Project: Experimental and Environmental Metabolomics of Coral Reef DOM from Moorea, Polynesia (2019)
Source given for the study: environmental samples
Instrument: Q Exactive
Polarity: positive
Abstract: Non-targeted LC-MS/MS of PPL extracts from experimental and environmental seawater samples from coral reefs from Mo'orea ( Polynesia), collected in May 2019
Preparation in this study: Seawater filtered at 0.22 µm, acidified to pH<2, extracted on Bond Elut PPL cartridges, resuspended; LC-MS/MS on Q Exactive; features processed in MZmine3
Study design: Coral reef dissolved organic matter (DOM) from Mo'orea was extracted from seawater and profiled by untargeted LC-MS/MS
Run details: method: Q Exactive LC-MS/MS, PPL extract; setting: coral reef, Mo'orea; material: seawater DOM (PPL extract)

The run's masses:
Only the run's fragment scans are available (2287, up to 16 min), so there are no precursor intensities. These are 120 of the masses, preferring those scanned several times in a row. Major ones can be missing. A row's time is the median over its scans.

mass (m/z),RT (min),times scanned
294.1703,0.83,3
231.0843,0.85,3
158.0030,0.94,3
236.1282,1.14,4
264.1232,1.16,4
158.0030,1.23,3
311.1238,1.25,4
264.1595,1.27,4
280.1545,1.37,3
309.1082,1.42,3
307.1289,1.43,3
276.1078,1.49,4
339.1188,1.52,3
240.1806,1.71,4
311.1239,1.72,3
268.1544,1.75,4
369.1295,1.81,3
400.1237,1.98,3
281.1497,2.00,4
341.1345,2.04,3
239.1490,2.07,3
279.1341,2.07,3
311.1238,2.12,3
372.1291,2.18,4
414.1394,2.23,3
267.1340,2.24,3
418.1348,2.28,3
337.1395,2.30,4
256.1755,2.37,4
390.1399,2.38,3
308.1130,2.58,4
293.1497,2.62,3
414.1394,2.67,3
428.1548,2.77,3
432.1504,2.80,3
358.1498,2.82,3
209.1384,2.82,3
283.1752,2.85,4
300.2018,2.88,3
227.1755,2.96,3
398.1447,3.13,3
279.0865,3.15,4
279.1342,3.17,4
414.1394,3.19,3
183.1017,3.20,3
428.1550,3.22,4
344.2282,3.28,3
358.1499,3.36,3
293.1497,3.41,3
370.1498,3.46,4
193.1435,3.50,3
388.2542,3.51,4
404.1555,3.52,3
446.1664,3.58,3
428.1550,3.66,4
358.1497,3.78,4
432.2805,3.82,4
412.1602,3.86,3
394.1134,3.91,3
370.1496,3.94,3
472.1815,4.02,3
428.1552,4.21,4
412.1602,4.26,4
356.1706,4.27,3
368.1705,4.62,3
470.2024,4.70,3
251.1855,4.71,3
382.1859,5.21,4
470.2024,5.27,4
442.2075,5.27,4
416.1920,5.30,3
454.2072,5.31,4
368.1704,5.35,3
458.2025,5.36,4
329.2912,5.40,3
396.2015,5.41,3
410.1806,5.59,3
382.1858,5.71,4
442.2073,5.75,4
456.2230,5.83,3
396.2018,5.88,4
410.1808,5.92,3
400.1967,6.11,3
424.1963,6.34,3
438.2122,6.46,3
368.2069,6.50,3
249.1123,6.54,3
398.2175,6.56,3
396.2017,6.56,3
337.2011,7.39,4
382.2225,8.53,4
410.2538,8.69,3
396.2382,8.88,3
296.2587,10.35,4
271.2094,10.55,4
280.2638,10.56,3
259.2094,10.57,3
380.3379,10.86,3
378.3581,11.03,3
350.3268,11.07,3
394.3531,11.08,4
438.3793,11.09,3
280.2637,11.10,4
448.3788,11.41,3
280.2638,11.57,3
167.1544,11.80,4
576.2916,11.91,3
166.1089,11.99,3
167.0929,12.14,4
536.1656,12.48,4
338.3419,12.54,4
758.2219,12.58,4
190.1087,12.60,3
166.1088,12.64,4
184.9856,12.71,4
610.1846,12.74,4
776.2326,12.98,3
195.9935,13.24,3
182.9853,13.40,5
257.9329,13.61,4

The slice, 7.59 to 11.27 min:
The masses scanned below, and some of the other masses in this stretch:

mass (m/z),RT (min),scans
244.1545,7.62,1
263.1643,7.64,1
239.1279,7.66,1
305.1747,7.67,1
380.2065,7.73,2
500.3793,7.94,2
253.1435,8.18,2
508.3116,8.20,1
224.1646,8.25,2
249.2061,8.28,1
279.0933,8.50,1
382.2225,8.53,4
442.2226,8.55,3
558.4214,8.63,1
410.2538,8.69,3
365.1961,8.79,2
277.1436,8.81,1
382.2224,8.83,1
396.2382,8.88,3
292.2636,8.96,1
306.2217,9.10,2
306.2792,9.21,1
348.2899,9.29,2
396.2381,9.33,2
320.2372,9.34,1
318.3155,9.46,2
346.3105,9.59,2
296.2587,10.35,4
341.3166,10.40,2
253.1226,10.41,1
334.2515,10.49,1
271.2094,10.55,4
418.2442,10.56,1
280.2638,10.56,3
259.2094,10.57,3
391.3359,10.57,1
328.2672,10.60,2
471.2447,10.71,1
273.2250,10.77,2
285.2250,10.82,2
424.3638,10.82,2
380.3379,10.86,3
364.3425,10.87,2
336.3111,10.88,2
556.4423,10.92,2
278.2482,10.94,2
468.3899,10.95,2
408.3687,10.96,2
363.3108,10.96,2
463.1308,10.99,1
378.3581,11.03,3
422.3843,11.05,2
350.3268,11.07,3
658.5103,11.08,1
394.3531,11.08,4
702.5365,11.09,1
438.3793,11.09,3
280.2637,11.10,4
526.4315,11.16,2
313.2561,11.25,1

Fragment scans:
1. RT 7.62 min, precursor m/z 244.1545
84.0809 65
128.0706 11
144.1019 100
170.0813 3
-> Composition C12H22NO4+; not identified further. Estimated probability 1.00. Likely class: Piperidines.
Annotated peaks:
- 84.0809 C5H10N+ (C7H12O4 lost)
- 128.0706 C6H10NO2+ (C6H12O2 lost)
- 144.1019 C7H14NO2+ (C5H8O2 lost)

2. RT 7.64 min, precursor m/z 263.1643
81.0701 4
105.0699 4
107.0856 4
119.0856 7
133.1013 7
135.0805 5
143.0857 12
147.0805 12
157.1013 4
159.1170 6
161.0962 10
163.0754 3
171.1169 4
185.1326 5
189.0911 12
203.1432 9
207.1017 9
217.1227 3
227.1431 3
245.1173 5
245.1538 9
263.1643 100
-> Composition C16H23O3+; not identified further. Estimated probability 1.00.
Annotated peaks:
- 81.0701 C6H9+ (C10H14O3 lost)
- 105.0699 C8H9+ (C8H14O3 lost)
- 107.0856 C8H11+ (C8H12O3 lost)
- 119.0856 C9H11+ (C7H12O3 lost)
- 133.1013 C10H13+ (C6H10O3 lost)
- 135.0805 C9H11O+ (C7H12O2 lost)
- 143.0857 C11H11+ (C5H12O3 lost)
- 147.0805 C10H11O+ (C6H12O2 lost)
- 157.1013 C12H13+ (C4H10O3 lost)
- 159.1170 C12H15+ (C4H8O3 lost)
- 161.0962 C11H13O+ (C5H10O2 lost)
- 163.0754 C10H11O2+ (C6H12O lost)
- 171.1169 C13H15+ (C3H8O3 lost)
- 185.1326 C14H17+ (C2H6O3 lost)
- 189.0911 C12H13O2+ (C4H10O lost)
- 203.1432 C14H19O+ (C2H4O2 lost)
- 207.1017 C12H15O3+ (C4H8 lost)
- 217.1227 C14H17O2+ (C2H6O lost)
- 227.1431 C16H19O+ (2 H2O lost)
- 245.1538 C16H21O2+ (H2O lost)
- 263.1643 C16H23O3+ precursor

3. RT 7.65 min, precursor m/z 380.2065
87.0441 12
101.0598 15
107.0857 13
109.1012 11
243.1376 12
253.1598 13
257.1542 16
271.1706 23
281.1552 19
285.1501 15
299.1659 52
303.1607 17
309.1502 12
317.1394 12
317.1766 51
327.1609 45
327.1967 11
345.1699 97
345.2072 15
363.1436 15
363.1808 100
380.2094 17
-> Ion C20H30NO6+, likely [M+NH4]+ of C20H26O6; structure open. Estimated probability 0.97.
Annotated peaks:
- 87.0441 C4H7O2+
- 101.0598 C5H9O2+
- 107.0857 C8H11+
- 109.1012 C8H13+
- 243.1376 C16H19O2+ (C4H11NO4 lost)
- 253.1598 C18H21O+
- 257.1542 C17H21O2+ (C3H9NO4 lost)
- 317.1394 C18H21O5+
- 345.1699 C20H25O5+ (H2O + NH3 lost)
- 363.1808 C20H27O6+ (NH3 lost)
- 380.2094 C20H30NO6+ precursor

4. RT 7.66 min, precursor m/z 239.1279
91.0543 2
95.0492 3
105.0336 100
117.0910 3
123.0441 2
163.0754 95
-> Ion C13H19O4+, likely [M+H]+ of C13H18O4; structure open. Estimated probability 0.98. Likely class: Benzene and substituted derivatives.
Annotated peaks:
- 105.0336 C7H5O+ (C6H14O3 lost)
- 163.0754 C10H11O2+ (C3H8O2 lost)

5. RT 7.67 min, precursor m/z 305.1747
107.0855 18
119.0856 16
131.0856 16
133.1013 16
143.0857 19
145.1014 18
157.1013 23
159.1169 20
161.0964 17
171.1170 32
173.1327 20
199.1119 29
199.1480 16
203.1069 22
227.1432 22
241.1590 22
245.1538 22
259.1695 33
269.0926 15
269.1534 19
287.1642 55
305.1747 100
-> Composition C18H25O4+; not identified further. Estimated probability 1.00.
Annotated peaks:
- 107.0855 C8H11+ (C10H14O4 lost)
- 119.0856 C9H11+ (C9H14O4 lost)
- 131.0856 C10H11+ (C8H14O4 lost)
- 133.1013 C10H13+ (C8H12O4 lost)
- 143.0857 C11H11+ (C7H14O4 lost)
- 145.1014 C11H13+ (C7H12O4 lost)
- 157.1013 C12H13+ (C6H12O4 lost)
- 159.1169 C12H15+ (C6H10O4 lost)
- 161.0964 C11H13O+ (C7H12O3 lost)
- 171.1170 C13H15+ (C5H10O4 lost)
- 173.1327 C13H17+ (C5H8O4 lost)
- 199.1119 C14H15O+ (C4H10O3 lost)
- 199.1480 C15H19+ (C3H6O4 lost)
- 203.1069 C13H15O2+ (C5H10O2 lost)
- 227.1432 C16H19O+ (C2H6O3 lost)
- 241.1590 C17H21O+ (CH2O2 + H2O lost)
- 245.1538 C16H21O2+ (C2H4O2 lost)
- 259.1695 C17H23O2+ (CH2O2 lost)
- 269.1534 C18H21O2+ (2 H2O lost)
- 287.1642 C18H23O3+ (H2O lost)
- 305.1747 C18H25O4+ precursor

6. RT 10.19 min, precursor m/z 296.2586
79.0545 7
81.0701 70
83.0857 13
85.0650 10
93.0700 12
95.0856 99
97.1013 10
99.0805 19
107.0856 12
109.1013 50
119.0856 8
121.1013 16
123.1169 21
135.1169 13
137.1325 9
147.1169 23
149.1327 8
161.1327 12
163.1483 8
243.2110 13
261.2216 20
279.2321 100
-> Composition C18H34NO2+; not identified further. Estimated probability 1.00.
Annotated peaks:
- 79.0545 C6H7+
- 81.0701 C6H9+
- 83.0857 C6H11+
- 85.0650 C5H9O+
- 93.0700 C7H9+
- 95.0856 C7H11+
- 97.1013 C7H13+ (C11H21NO2 lost)
- 99.0805 C6H11O+ (C12H23NO lost)
- 107.0856 C8H11+ (C10H23NO2 lost)
- 109.1013 C8H13+ (C10H21NO2 lost)
- 119.0856 C9H11+
- 121.1013 C9H13+ (C9H21NO2 lost)
- 123.1169 C9H15+ (C9H19NO2 lost)
- 135.1169 C10H15+ (C8H19NO2 lost)
- 137.1325 C10H17+ (C8H17NO2 lost)
- 147.1169 C11H15+
- 149.1327 C11H17+ (C7H17NO2 lost)
- 161.1327 C12H17+
- 163.1483 C12H19+ (C6H15NO2 lost)
- 243.2110 C18H27+ (2 H2O + NH3 lost)
- 261.2216 C18H29O+ (H2O + NH3 lost)
- 279.2321 C18H31O2+ (NH3 lost)

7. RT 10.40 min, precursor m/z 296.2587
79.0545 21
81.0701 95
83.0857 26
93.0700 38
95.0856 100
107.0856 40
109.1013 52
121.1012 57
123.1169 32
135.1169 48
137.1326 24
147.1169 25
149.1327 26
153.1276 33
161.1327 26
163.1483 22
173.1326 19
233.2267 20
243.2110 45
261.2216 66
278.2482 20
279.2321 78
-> Composition C18H34NO2+; not identified further. Estimated probability 1.00.
Annotated peaks:
- 79.0545 C6H7+
- 81.0701 C6H9+
- 83.0857 C6H11+
- 93.0700 C7H9+
- 95.0856 C7H11+
- 107.0856 C8H11+ (C10H23NO2 lost)
- 109.1013 C8H13+ (C10H21NO2 lost)
- 121.1012 C9H13+ (C9H21NO2 lost)
- 123.1169 C9H15+ (C9H19NO2 lost)
- 135.1169 C10H15+ (C8H19NO2 lost)
- 137.1326 C10H17+ (C8H17NO2 lost)
- 147.1169 C11H15+
- 149.1327 C11H17+ (C7H17NO2 lost)
- 153.1276 C10H17O+ (C8H17NO lost)
- 161.1327 C12H17+
- 163.1483 C12H19+ (C6H15NO2 lost)
- 233.2267 C17H29+ (CH5NO2 lost)
- 243.2110 C18H27+ (2 H2O + NH3 lost)
- 261.2216 C18H29O+ (H2O + NH3 lost)
- 278.2482 C18H32NO+ (H2O lost)
- 279.2321 C18H31O2+ (NH3 lost)

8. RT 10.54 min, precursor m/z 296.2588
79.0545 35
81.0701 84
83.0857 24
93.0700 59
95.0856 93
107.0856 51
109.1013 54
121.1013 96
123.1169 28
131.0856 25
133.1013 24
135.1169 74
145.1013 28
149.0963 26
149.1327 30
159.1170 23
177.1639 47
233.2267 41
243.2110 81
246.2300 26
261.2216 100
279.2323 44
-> Composition C18H34NO2+; not identified further. Estimated probability 0.99.
Annotated peaks:
- 79.0545 C6H7+
- 81.0701 C6H9+
- 83.0857 C6H11+
- 93.0700 C7H9+
- 95.0856 C7H11+
- 107.0856 C8H11+ (C10H23NO2 lost)
- 109.1013 C8H13+ (C10H21NO2 lost)
- 121.1013 C9H13+ (C9H21NO2 lost)
- 123.1169 C9H15+ (C9H19NO2 lost)
- 131.0856 C10H11+
- 133.1013 C10H13+
- 135.1169 C10H15+ (C8H19NO2 lost)
- 145.1013 C11H13+
- 149.0963 C10H13O+
- 149.1327 C11H17+ (C7H17NO2 lost)
- 159.1170 C12H15+
- 177.1639 C13H21+ (C5H13NO2 lost)
- 233.2267 C17H29+ (CH5NO2 lost)
- 243.2110 C18H27+ (2 H2O + NH3 lost)
- 261.2216 C18H29O+ (H2O + NH3 lost)
- 279.2323 C18H31O2+ (NH3 lost)

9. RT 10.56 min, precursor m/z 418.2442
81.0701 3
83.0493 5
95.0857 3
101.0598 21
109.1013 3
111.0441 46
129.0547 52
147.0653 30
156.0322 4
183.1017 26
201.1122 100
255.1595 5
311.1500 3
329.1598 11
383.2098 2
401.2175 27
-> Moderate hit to (AA-BD)2 cylic, O=C1CCCCC(=O)OCCCCOC(=O)CCCCC(=O)OCCCCO1; C20H32O8 as [M+NH4]+. The formula is firmer than the structure.
Annotated peaks:
- 83.0493 C5H7O+
- 101.0598 C5H9O2+
- 111.0441 C6H7O2+
- 129.0547 C6H9O3+
- 147.0653 C6H11O4+
- 183.1017 C10H15O3+
- 201.1122 C10H17O4+
- 255.1595 C14H23O4+ (C6H13NO4 lost)
- 401.2175 C20H33O8+ (NH3 lost)

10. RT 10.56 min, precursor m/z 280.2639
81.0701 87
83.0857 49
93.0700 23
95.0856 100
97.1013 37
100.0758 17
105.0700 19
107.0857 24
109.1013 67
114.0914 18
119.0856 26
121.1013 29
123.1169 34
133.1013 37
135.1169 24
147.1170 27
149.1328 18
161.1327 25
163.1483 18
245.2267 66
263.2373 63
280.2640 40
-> Composition C18H34NO+; not identified further. Estimated probability 0.99. Likely class: Fatty Acyls.
Annotated peaks:
- 81.0701 C6H9+ (C12H25NO lost)
- 83.0857 C6H11+ (C12H23NO lost)
- 93.0700 C7H9+ (C11H25NO lost)
- 95.0856 C7H11+ (C11H23NO lost)
- 97.1013 C7H13+ (C11H21NO lost)
- 100.0758 C5H10NO+ (C13H24 lost)
- 105.0700 C8H9+
- 107.0857 C8H11+ (C10H23NO lost)
- 109.1013 C8H13+ (C10H21NO lost)
- 114.0914 C6H12NO+ (C12H22 lost)
- 119.0856 C9H11+
- 121.1013 C9H13+ (C9H21NO lost)
- 123.1169 C9H15+ (C9H19NO lost)
- 133.1013 C10H13+
- 135.1169 C10H15+ (C8H19NO lost)
- 147.1170 C11H15+
- 149.1328 C11H17+ (C7H17NO lost)
- 163.1483 C12H19+ (C6H15NO lost)
- 245.2267 C18H29+ (H2O + NH3 lost)
- 263.2373 C18H31O+ (NH3 lost)
- 280.2640 C18H34NO+ precursor

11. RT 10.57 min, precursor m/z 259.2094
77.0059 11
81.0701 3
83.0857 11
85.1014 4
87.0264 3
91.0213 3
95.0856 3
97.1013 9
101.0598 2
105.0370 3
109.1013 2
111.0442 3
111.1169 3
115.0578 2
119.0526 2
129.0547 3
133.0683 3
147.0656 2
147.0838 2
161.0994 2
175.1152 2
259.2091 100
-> Ion C15H31OS+, likely [M+H]+ of C15H30OS; structure open. Estimated probability 0.91.
Annotated peaks:
- 77.0059 C2H5OS+ (C13H26 lost)
- 81.0701 C6H9+
- 83.0857 C6H11+ (C9H20OS lost)
- 85.1014 C6H13+ (C9H18OS lost)
- 87.0264 C4H7S+ (C11H24O lost)
- 91.0213 C3H7OS+ (C12H24 lost)
- 95.0856 C7H11+
- 97.1013 C7H13+ (C8H18OS lost)
- 105.0370 C4H9OS+ (C11H22 lost)
- 109.1013 C8H13+
- 111.1169 C8H15+ (C7H16OS lost)
- 115.0578 C6H11S+ (C9H20O lost)
- 119.0526 C5H11OS+ (C10H20 lost)
- 133.0683 C6H13OS+ (C9H18 lost)
- 147.0838 C7H15OS+ (C8H16 lost)
- 161.0994 C8H17OS+ (C7H14 lost)
- 175.1152 C9H19OS+ (C6H12 lost)
- 259.2091 C15H31OS+ precursor

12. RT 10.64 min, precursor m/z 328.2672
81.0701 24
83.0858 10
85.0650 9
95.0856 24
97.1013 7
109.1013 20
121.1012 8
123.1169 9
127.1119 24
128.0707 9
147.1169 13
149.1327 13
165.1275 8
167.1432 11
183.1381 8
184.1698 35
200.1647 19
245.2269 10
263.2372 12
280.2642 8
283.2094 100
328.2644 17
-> C19H38NOS+ fits the precursor's mass; [M+H]+ of C19H37NOS. Structure not assigned.
Annotated peaks:
- 81.0701 C6H9+
- 83.0858 C6H11+
- 85.0650 C5H9O+
- 95.0856 C7H11+
- 97.1013 C7H13+
- 109.1013 C8H13+
- 121.1012 C9H13+
- 123.1169 C9H15+
- 127.1119 C8H15O+
- 147.1169 C11H15+
- 149.1327 C11H17+
- 165.1275 C11H17O+
- 167.1432 C11H19O+ (C8H19NS lost)
- 184.1698 C11H22NO+ (C8H16S lost)
- 245.2269 C18H29+
- 263.2372 C18H31O+
- 280.2642 C18H34NO+ (CH4S lost)
- 283.2094 C17H31OS+ (C2H7N lost)
- 328.2644 C19H38NOS+ precursor

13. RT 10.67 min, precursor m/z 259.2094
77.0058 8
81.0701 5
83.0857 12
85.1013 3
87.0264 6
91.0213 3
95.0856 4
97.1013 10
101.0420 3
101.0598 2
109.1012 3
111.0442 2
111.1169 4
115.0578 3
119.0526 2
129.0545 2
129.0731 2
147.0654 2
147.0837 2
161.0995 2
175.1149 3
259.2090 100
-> Ion C15H31OS+, likely [M+H]+ of C15H30OS; structure open. Estimated probability 0.91.
Annotated peaks:
- 77.0058 C2H5OS+ (C13H26 lost)
- 81.0701 C6H9+
- 83.0857 C6H11+ (C9H20OS lost)
- 85.1013 C6H13+ (C9H18OS lost)
- 87.0264 C4H7S+ (C11H24O lost)
- 91.0213 C3H7OS+ (C12H24 lost)
- 95.0856 C7H11+
- 97.1013 C7H13+ (C8H18OS lost)
- 101.0420 C5H9S+ (C10H22O lost)
- 109.1012 C8H13+
- 111.1169 C8H15+ (C7H16OS lost)
- 115.0578 C6H11S+ (C9H20O lost)
- 119.0526 C5H11OS+ (C10H20 lost)
- 129.0731 C7H13S+ (C8H18O lost)
- 147.0837 C7H15OS+ (C8H16 lost)
- 161.0995 C8H17OS+ (C7H14 lost)
- 175.1149 C9H19OS+ (C6H12 lost)
- 259.2090 C15H31OS+ precursor

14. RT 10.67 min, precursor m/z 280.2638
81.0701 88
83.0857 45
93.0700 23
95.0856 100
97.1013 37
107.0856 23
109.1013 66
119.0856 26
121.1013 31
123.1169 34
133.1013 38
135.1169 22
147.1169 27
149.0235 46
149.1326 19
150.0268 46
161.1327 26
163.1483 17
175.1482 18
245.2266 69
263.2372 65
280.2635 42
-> Composition C18H34NO+; not identified further. Estimated probability 0.99.
Annotated peaks:
- 81.0701 C6H9+ (C12H25NO lost)
- 83.0857 C6H11+ (C12H23NO lost)
- 93.0700 C7H9+ (C11H25NO lost)
- 95.0856 C7H11+ (C11H23NO lost)
- 97.1013 C7H13+ (C11H21NO lost)
- 107.0856 C8H11+ (C10H23NO lost)
- 109.1013 C8H13+ (C10H21NO lost)
- 119.0856 C9H11+
- 121.1013 C9H13+ (C9H21NO lost)
- 123.1169 C9H15+ (C9H19NO lost)
- 133.1013 C10H13+
- 135.1169 C10H15+ (C8H19NO lost)
- 147.1169 C11H15+
- 149.1326 C11H17+ (C7H17NO lost)
- 163.1483 C12H19+ (C6H15NO lost)
- 245.2266 C18H29+ (H2O + NH3 lost)
- 263.2372 C18H31O+ (NH3 lost)
- 280.2635 C18H34NO+ precursor

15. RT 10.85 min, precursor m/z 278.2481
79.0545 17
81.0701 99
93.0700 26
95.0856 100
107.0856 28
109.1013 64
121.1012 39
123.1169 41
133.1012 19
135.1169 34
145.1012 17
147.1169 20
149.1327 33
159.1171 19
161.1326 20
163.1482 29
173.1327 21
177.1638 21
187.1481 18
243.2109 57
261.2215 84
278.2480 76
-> Composition C18H32NO+; not identified further. Estimated probability 0.98.
Annotated peaks:
- 79.0545 C6H7+ (C12H25NO lost)
- 81.0701 C6H9+ (C12H23NO lost)
- 93.0700 C7H9+ (C11H23NO lost)
- 95.0856 C7H11+ (C11H21NO lost)
- 107.0856 C8H11+ (C10H21NO lost)
- 109.1013 C8H13+ (C10H19NO lost)
- 121.1012 C9H13+ (C9H19NO lost)
- 123.1169 C9H15+ (C9H17NO lost)
- 133.1012 C10H13+ (C8H19NO lost)
- 135.1169 C10H15+ (C8H17NO lost)
- 145.1012 C11H13+
- 147.1169 C11H15+ (C7H17NO lost)
- 149.1327 C11H17+ (C7H15NO lost)
- 161.1326 C12H17+ (C6H15NO lost)
- 163.1482 C12H19+ (C6H13NO lost)
- 177.1638 C13H21+ (C5H11NO lost)
- 243.2109 C18H27+ (H2O + NH3 lost)
- 261.2215 C18H29O+ (NH3 lost)
- 278.2480 C18H32NO+ precursor

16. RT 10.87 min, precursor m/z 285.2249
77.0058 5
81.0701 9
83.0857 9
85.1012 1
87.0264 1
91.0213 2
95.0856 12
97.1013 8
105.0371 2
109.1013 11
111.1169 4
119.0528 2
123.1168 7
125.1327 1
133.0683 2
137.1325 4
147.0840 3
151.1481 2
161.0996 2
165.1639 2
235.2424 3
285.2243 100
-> Ion C17H33OS+, likely [M+H]+ of C17H32OS; structure open. Estimated probability 0.91.
Annotated peaks:
- 77.0058 C2H5OS+
- 81.0701 C6H9+
- 83.0857 C6H11+
- 85.1012 C6H13+
- 87.0264 C4H7S+ (C13H26O lost)
- 91.0213 C3H7OS+ (C14H26 lost)
- 95.0856 C7H11+ (C10H22OS lost)
- 97.1013 C7H13+ (C10H20OS lost)
- 105.0371 C4H9OS+ (C13H24 lost)
- 109.1013 C8H13+ (C9H20OS lost)
- 111.1169 C8H15+ (C9H18OS lost)
- 119.0528 C5H11OS+ (C12H22 lost)
- 123.1168 C9H15+ (C8H18OS lost)
- 125.1327 C9H17+ (C8H16OS lost)
- 133.0683 C6H13OS+ (C11H20 lost)
- 137.1325 C10H17+ (C7H16OS lost)
- 147.0840 C7H15OS+ (C10H18 lost)
- 151.1481 C11H19+ (C6H14OS lost)
- 161.0996 C8H17OS+ (C9H16 lost)
- 165.1639 C12H21+ (C5H12OS lost)
- 235.2424 C17H31+ (H2OS lost)
- 285.2243 C17H33OS+ precursor

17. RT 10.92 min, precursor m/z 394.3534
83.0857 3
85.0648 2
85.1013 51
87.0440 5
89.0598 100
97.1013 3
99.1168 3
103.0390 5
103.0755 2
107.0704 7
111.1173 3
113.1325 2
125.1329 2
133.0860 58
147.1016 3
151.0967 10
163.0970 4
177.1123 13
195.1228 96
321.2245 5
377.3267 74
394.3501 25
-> Ion C21H48NO5+, likely [M+NH4]+ of C21H44O5; structure open. Estimated probability 0.99.
Annotated peaks:
- 85.1013 C6H13+
- 87.0440 C4H7O2+
- 103.0390 C4H7O3+
- 107.0704 C4H11O3+
- 151.0967 C6H15O4+
- 195.1228 C8H19O5+ (C13H29N lost)
- 377.3267 C21H45O5+ (NH3 lost)
- 394.3501 C21H48NO5+ precursor
Chance of each structure for C21H44O5 [M+NH4]+:
- 2-[2-[2-(2-tridecoxyethoxy)ethoxy]ethoxy]ethanol, CCCCCCCCCCCCCOCCOCCOCCOCCO (0.39)
- 2-[2-[2-[2-(11-methyldodecoxy)ethoxy]ethoxy]ethoxy]ethanol, CC(C)CCCCCCCCCCOCCOCCOCCOCCO (0.11)
- CCCCCCCCCC(C)CCOCCOCCOCCOCCO (in silico) (0.03)
- something else (0.47)

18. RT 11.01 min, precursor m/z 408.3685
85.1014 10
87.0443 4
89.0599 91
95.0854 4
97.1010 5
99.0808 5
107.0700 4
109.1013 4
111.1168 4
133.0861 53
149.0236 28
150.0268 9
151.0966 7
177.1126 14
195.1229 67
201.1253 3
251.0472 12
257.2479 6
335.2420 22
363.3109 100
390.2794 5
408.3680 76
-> Ion C22H50NO5+, likely [M+NH4]+ of C22H46O5; structure open. Estimated probability 0.92.
Annotated peaks:
- 85.1014 C6H13+
- 95.0854 C7H11+
- 97.1010 C7H13+
- 99.0808 C6H11O+
- 111.1168 C8H15+
- 151.0966 C6H15O4+
- 195.1229 C8H19O5+
- 363.3109 C20H43O5+ (C2H7N lost)
- 408.3680 C22H50NO5+ precursor
Chance of each structure for C22H46O5 [M+NH4]+:
- 2-[2-[2-(2-tetradecoxyethoxy)ethoxy]ethoxy]ethanol, CCCCCCCCCCCCCCOCCOCCOCCOCCO (0.23)
- something else (0.77)

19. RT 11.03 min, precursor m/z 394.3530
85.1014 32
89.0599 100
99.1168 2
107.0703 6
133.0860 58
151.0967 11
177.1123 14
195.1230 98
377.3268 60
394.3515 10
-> Ion C21H48NO5+, likely [M+NH4]+ of C21H44O5; structure open. Estimated probability 0.95. Likely class: Organooxygen compounds.
Annotated peaks:
- 85.1014 C6H13+
- 107.0703 C4H11O3+
- 151.0967 C6H15O4+
- 195.1230 C8H19O5+ (C13H29N lost)
- 377.3268 C21H45O5+ (NH3 lost)
- 394.3515 C21H48NO5+ precursor
Chance of each structure for C21H44O5 [M+NH4]+:
- 2-[2-[2-(2-tridecoxyethoxy)ethoxy]ethoxy]ethanol, CCCCCCCCCCCCCOCCOCCOCCOCCO (0.13)
- 2-[2-[2-(2-tridecan-7-yloxyethoxy)ethoxy]ethoxy]ethanol, CCCCCCC(CCCCCC)OCCOCCOCCOCCO (0.06)
- CCCCCCCCCCCC(C)OCCOCCOCCOCCO (in silico) (0.04)
- something else (0.77)

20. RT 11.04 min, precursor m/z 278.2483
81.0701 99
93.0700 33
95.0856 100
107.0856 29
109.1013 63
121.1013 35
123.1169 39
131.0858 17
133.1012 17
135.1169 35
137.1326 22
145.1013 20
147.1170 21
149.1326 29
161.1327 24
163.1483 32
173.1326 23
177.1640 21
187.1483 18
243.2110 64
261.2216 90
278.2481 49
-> Composition C18H32NO+; not identified further. Estimated probability 0.96.
Annotated peaks:
- 81.0701 C6H9+ (C12H23NO lost)
- 93.0700 C7H9+ (C11H23NO lost)
- 95.0856 C7H11+ (C11H21NO lost)
- 107.0856 C8H11+ (C10H21NO lost)
- 109.1013 C8H13+ (C10H19NO lost)
- 121.1013 C9H13+ (C9H19NO lost)
- 123.1169 C9H15+ (C9H17NO lost)
- 131.0858 C10H11+
- 133.1012 C10H13+ (C8H19NO lost)
- 135.1169 C10H15+ (C8H17NO lost)
- 137.1326 C10H17+ (C8H15NO lost)
- 145.1013 C11H13+
- 147.1170 C11H15+ (C7H17NO lost)
- 149.1326 C11H17+ (C7H15NO lost)
- 161.1327 C12H17+ (C6H15NO lost)
- 163.1483 C12H19+ (C6H13NO lost)
- 177.1640 C13H21+ (C5H11NO lost)
- 243.2110 C18H27+ (H2O + NH3 lost)
- 261.2216 C18H29O+ (NH3 lost)
- 278.2481 C18H32NO+ precursor

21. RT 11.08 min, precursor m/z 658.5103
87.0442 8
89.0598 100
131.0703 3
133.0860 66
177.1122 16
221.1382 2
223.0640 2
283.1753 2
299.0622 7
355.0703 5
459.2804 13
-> Ion C33H72NO11+, likely [M+NH4]+ of C33H68O11; structure open. Estimated probability 0.78. Likely class: Organooxygen compounds.
Annotated peaks:
- 87.0442 C4H7O2+
- 89.0598 C4H9O2+
- 133.0860 C6H13O3+
- 177.1122 C8H17O4+
- 459.2804 C20H43O11+ (C13H29N lost)
Chance of each structure for C33H68O11 [M+NH4]+:
- C13-Alcohol-10-ethoxylate, CCCCCCCCCCCCCOCCOCCOCCOCCOCCOCCOCCOCCOCCOCCO (0.23)
- CCCCCCCCCCCC(C)OCCOCCOCCOCCOCCOCCOCCOCCOCCOCCO (0.20)
- CC(C)CCCCCCCCCCOCCOCCOCCOCCOCCOCCOCCOCCOCCOCCO (0.05)
- something else (0.52)

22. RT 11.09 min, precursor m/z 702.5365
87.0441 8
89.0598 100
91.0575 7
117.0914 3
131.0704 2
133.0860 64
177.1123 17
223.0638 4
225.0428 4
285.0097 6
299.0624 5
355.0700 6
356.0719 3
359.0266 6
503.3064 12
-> Tentative composition C35H76NO12+. Estimated probability 0.58.
Annotated peaks:
- 87.0441 C4H7O2+
- 89.0598 C4H9O2+
- 133.0860 C6H13O3+
- 177.1123 C8H17O4+
- 503.3064 C22H47O12+ (C13H29N lost)
Chance of each structure for C35H72O12 [M+NH4]+:
- CCCCCCCCCCCCCOCCOCCOCCOCCOCCOCCOCCOCCOCCOCCOCCO (0.41)
- something else (0.59)

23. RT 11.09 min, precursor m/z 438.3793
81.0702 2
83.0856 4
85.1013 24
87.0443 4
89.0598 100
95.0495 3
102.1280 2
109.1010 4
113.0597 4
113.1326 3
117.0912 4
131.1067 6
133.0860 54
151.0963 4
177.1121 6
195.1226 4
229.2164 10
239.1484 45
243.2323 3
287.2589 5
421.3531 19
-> Ion C23H52NO6+, likely [M+NH4]+ of C23H48O6; structure open. Estimated probability 0.96. Likely class: Organooxygen compounds.
Annotated peaks:
- 83.0856 C6H11+
- 85.1013 C6H13+
- 109.1010 C8H13+
- 113.0597 C6H9O2+
- 117.0912 C6H13O2+
- 131.1067 C7H15O2+
- 151.0963 C6H15O4+
- 195.1226 C8H19O5+
- 229.2164 C14H29O2+
- 239.1484 C10H23O6+ (C13H29N lost)
- 421.3531 C23H49O6+ (NH3 lost)

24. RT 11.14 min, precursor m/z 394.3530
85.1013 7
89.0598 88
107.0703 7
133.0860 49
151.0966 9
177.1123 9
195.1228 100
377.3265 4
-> Ion C21H48NO5+, likely [M+NH4]+ of C21H44O5; structure open. Estimated probability 0.98. Likely class: Organooxygen compounds.
Annotated peaks:
- 85.1013 C6H13+
- 107.0703 C4H11O3+
- 151.0966 C6H15O4+
- 195.1228 C8H19O5+ (C13H29N lost)
- 377.3265 C21H45O5+ (NH3 lost)
Chance of each structure for C21H44O5 [M+NH4]+:
- 2-[2-[2-(2-tridecoxyethoxy)ethoxy]ethoxy]ethanol, CCCCCCCCCCCCCOCCOCCOCCOCCO (0.13)
- 2-[2-[2-(2-tridecan-7-yloxyethoxy)ethoxy]ethoxy]ethanol, CCCCCCC(CCCCCC)OCCOCCOCCOCCO (0.06)
- CCCCCCCCCCCC(C)OCCOCCOCCOCCO (in silico) (0.04)
- something else (0.77)

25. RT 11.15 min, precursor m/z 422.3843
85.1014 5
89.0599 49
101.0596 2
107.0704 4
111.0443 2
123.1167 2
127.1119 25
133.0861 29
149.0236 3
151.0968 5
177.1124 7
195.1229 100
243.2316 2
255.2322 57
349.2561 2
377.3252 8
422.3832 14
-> [M+NH4]+ of C23H48O5; a weak lead is 2-[2-[2-(2-pentadecoxyethoxy)ethoxy]ethoxy]ethanol, CCCCCCCCCCCCCCCOCCOCCOCCOCCO or something close to it. Estimated probability 0.52.
Annotated peaks:
- 85.1014 C6H13+
- 107.0704 C4H11O3+
- 127.1119 C8H15O+
- 151.0968 C6H15O4+
- 195.1229 C8H19O5+
- 377.3252 C21H45O5+ (C2H7N lost)
- 422.3832 C23H52NO5+ precursor

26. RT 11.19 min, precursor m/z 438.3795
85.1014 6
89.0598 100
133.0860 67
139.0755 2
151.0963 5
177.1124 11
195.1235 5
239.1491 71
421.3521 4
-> Ion C23H52NO6+, likely [M+NH4]+ of C23H48O6; structure open. Estimated probability 0.95. Likely class: Organooxygen compounds.
Annotated peaks:
- 85.1014 C6H13+
- 151.0963 C6H15O4+
- 195.1235 C8H19O5+
- 239.1491 C10H23O6+ (C13H29N lost)
- 421.3521 C23H49O6+ (NH3 lost)
Chance of each structure for C23H48O6 [M+NH4]+:
- 2-[2-[2-[2-(2-tridecoxyethoxy)ethoxy]ethoxy]ethoxy]ethanol, CCCCCCCCCCCCCOCCOCCOCCOCCOCCO (0.22)
- CCCCCCCCCCCC(C)OCCOCCOCCOCCOCCO (in silico) (0.05)
- something else (0.73)

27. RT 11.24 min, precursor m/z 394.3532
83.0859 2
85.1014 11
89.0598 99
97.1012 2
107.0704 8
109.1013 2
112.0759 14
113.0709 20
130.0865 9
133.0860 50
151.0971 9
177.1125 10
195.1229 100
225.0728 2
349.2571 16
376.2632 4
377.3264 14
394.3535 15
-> Ion C21H48NO5+, likely [M+NH4]+ of C21H44O5; structure open. Estimated probability 0.95. Likely class: Organooxygen compounds.
Annotated peaks:
- 85.1014 C6H13+
- 107.0704 C4H11O3+
- 151.0971 C6H15O4+
- 195.1229 C8H19O5+ (C13H29N lost)
- 377.3264 C21H45O5+ (NH3 lost)
- 394.3535 C21H48NO5+ precursor
Chance of each structure for C21H44O5 [M+NH4]+:
- 2-[2-[2-(2-tridecoxyethoxy)ethoxy]ethoxy]ethanol, CCCCCCCCCCCCCOCCOCCOCCOCCO (0.13)
- 2-[2-[2-(2-tridecan-7-yloxyethoxy)ethoxy]ethoxy]ethanol, CCCCCCC(CCCCCC)OCCOCCOCCOCCO (0.06)
- CCCCCCCCCCCC(C)OCCOCCOCCOCCO (in silico) (0.04)
- something else (0.77)

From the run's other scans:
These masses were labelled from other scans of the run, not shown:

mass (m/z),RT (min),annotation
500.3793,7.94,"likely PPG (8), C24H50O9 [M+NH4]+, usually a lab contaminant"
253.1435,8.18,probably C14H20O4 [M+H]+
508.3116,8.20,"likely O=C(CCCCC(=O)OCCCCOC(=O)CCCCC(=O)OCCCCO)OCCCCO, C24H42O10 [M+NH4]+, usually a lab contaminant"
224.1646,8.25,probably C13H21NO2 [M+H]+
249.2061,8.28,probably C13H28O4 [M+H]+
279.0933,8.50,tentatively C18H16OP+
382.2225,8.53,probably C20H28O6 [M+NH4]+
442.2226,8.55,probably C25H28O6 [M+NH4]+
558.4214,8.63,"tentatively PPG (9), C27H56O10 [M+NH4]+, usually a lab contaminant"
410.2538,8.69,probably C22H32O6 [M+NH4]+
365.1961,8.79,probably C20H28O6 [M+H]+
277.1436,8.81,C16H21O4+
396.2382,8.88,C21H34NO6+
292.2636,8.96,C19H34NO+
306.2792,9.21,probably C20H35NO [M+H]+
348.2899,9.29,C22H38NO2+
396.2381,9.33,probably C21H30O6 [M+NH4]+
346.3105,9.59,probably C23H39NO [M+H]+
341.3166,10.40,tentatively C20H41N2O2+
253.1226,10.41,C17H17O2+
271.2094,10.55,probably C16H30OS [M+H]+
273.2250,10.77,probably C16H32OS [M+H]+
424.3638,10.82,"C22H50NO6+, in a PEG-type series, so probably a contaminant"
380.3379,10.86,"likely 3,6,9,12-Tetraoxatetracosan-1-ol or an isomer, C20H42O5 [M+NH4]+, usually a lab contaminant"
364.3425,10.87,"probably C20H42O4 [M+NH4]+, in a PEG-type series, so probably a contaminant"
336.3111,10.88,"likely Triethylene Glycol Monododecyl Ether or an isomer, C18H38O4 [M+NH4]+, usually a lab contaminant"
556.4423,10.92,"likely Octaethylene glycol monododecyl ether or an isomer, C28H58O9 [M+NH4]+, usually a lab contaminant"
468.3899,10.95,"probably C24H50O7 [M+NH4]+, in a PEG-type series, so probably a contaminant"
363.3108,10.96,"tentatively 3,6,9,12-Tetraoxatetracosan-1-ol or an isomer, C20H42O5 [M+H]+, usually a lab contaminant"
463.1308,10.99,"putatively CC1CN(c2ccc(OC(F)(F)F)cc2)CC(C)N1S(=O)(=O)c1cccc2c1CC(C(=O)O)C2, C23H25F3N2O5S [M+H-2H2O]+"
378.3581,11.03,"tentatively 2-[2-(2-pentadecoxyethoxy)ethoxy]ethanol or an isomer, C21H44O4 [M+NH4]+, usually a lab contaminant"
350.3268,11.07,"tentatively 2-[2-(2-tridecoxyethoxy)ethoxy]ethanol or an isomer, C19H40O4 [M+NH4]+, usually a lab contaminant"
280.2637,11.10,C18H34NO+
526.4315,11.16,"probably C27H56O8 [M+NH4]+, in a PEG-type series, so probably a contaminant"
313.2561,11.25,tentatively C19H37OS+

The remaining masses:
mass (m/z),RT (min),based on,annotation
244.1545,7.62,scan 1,C12H22NO4+
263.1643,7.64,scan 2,C16H23O3+
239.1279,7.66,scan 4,probably C13H18O4 [M+H]+
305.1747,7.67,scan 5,C18H25O4+
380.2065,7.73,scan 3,probably C20H26O6 [M+NH4]+
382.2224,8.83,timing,probably [M+NH4]+ of the molecule that gives 365.1961 (C20H28O6)
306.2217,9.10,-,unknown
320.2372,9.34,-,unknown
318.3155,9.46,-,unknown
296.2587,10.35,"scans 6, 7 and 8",C18H34NO2+
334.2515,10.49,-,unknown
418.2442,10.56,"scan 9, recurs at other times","tentatively (AA-BD)2 cylic or an isomer, C20H32O8 [M+NH4]+, usually a lab contaminant (perhaps background, or a peak's tail)"
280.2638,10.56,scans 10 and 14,C18H34NO+
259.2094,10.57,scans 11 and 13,probably C15H30OS [M+H]+
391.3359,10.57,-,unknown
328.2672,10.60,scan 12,probably C19H37NOS [M+H]+
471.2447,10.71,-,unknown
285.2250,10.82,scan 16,probably C17H32OS [M+H]+
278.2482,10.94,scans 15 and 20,C18H32NO+
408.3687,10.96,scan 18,"probably C22H46O5 [M+NH4]+, in a PEG-type series, so probably a contaminant"
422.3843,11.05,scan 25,"tentatively 2-[2-[2-(2-pentadecoxyethoxy)ethoxy]ethoxy]ethanol or an isomer, C23H48O5 [M+NH4]+, usually a lab contaminant"
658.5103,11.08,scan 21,probably C33H68O11 [M+NH4]+
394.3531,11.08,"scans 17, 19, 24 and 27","probably C21H44O5 [M+NH4]+, in a PEG-type series, so probably a contaminant"
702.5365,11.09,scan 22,tentatively C35H76NO12+
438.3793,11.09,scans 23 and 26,"probably C23H48O6 [M+NH4]+, in a PEG-type series, so probably a contaminant"

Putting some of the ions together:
- At 8.79 min, 2 masses probably come from one molecule, C20H28O6: 365.1961 [M+H]+ and 382.2224 [M+NH4]+.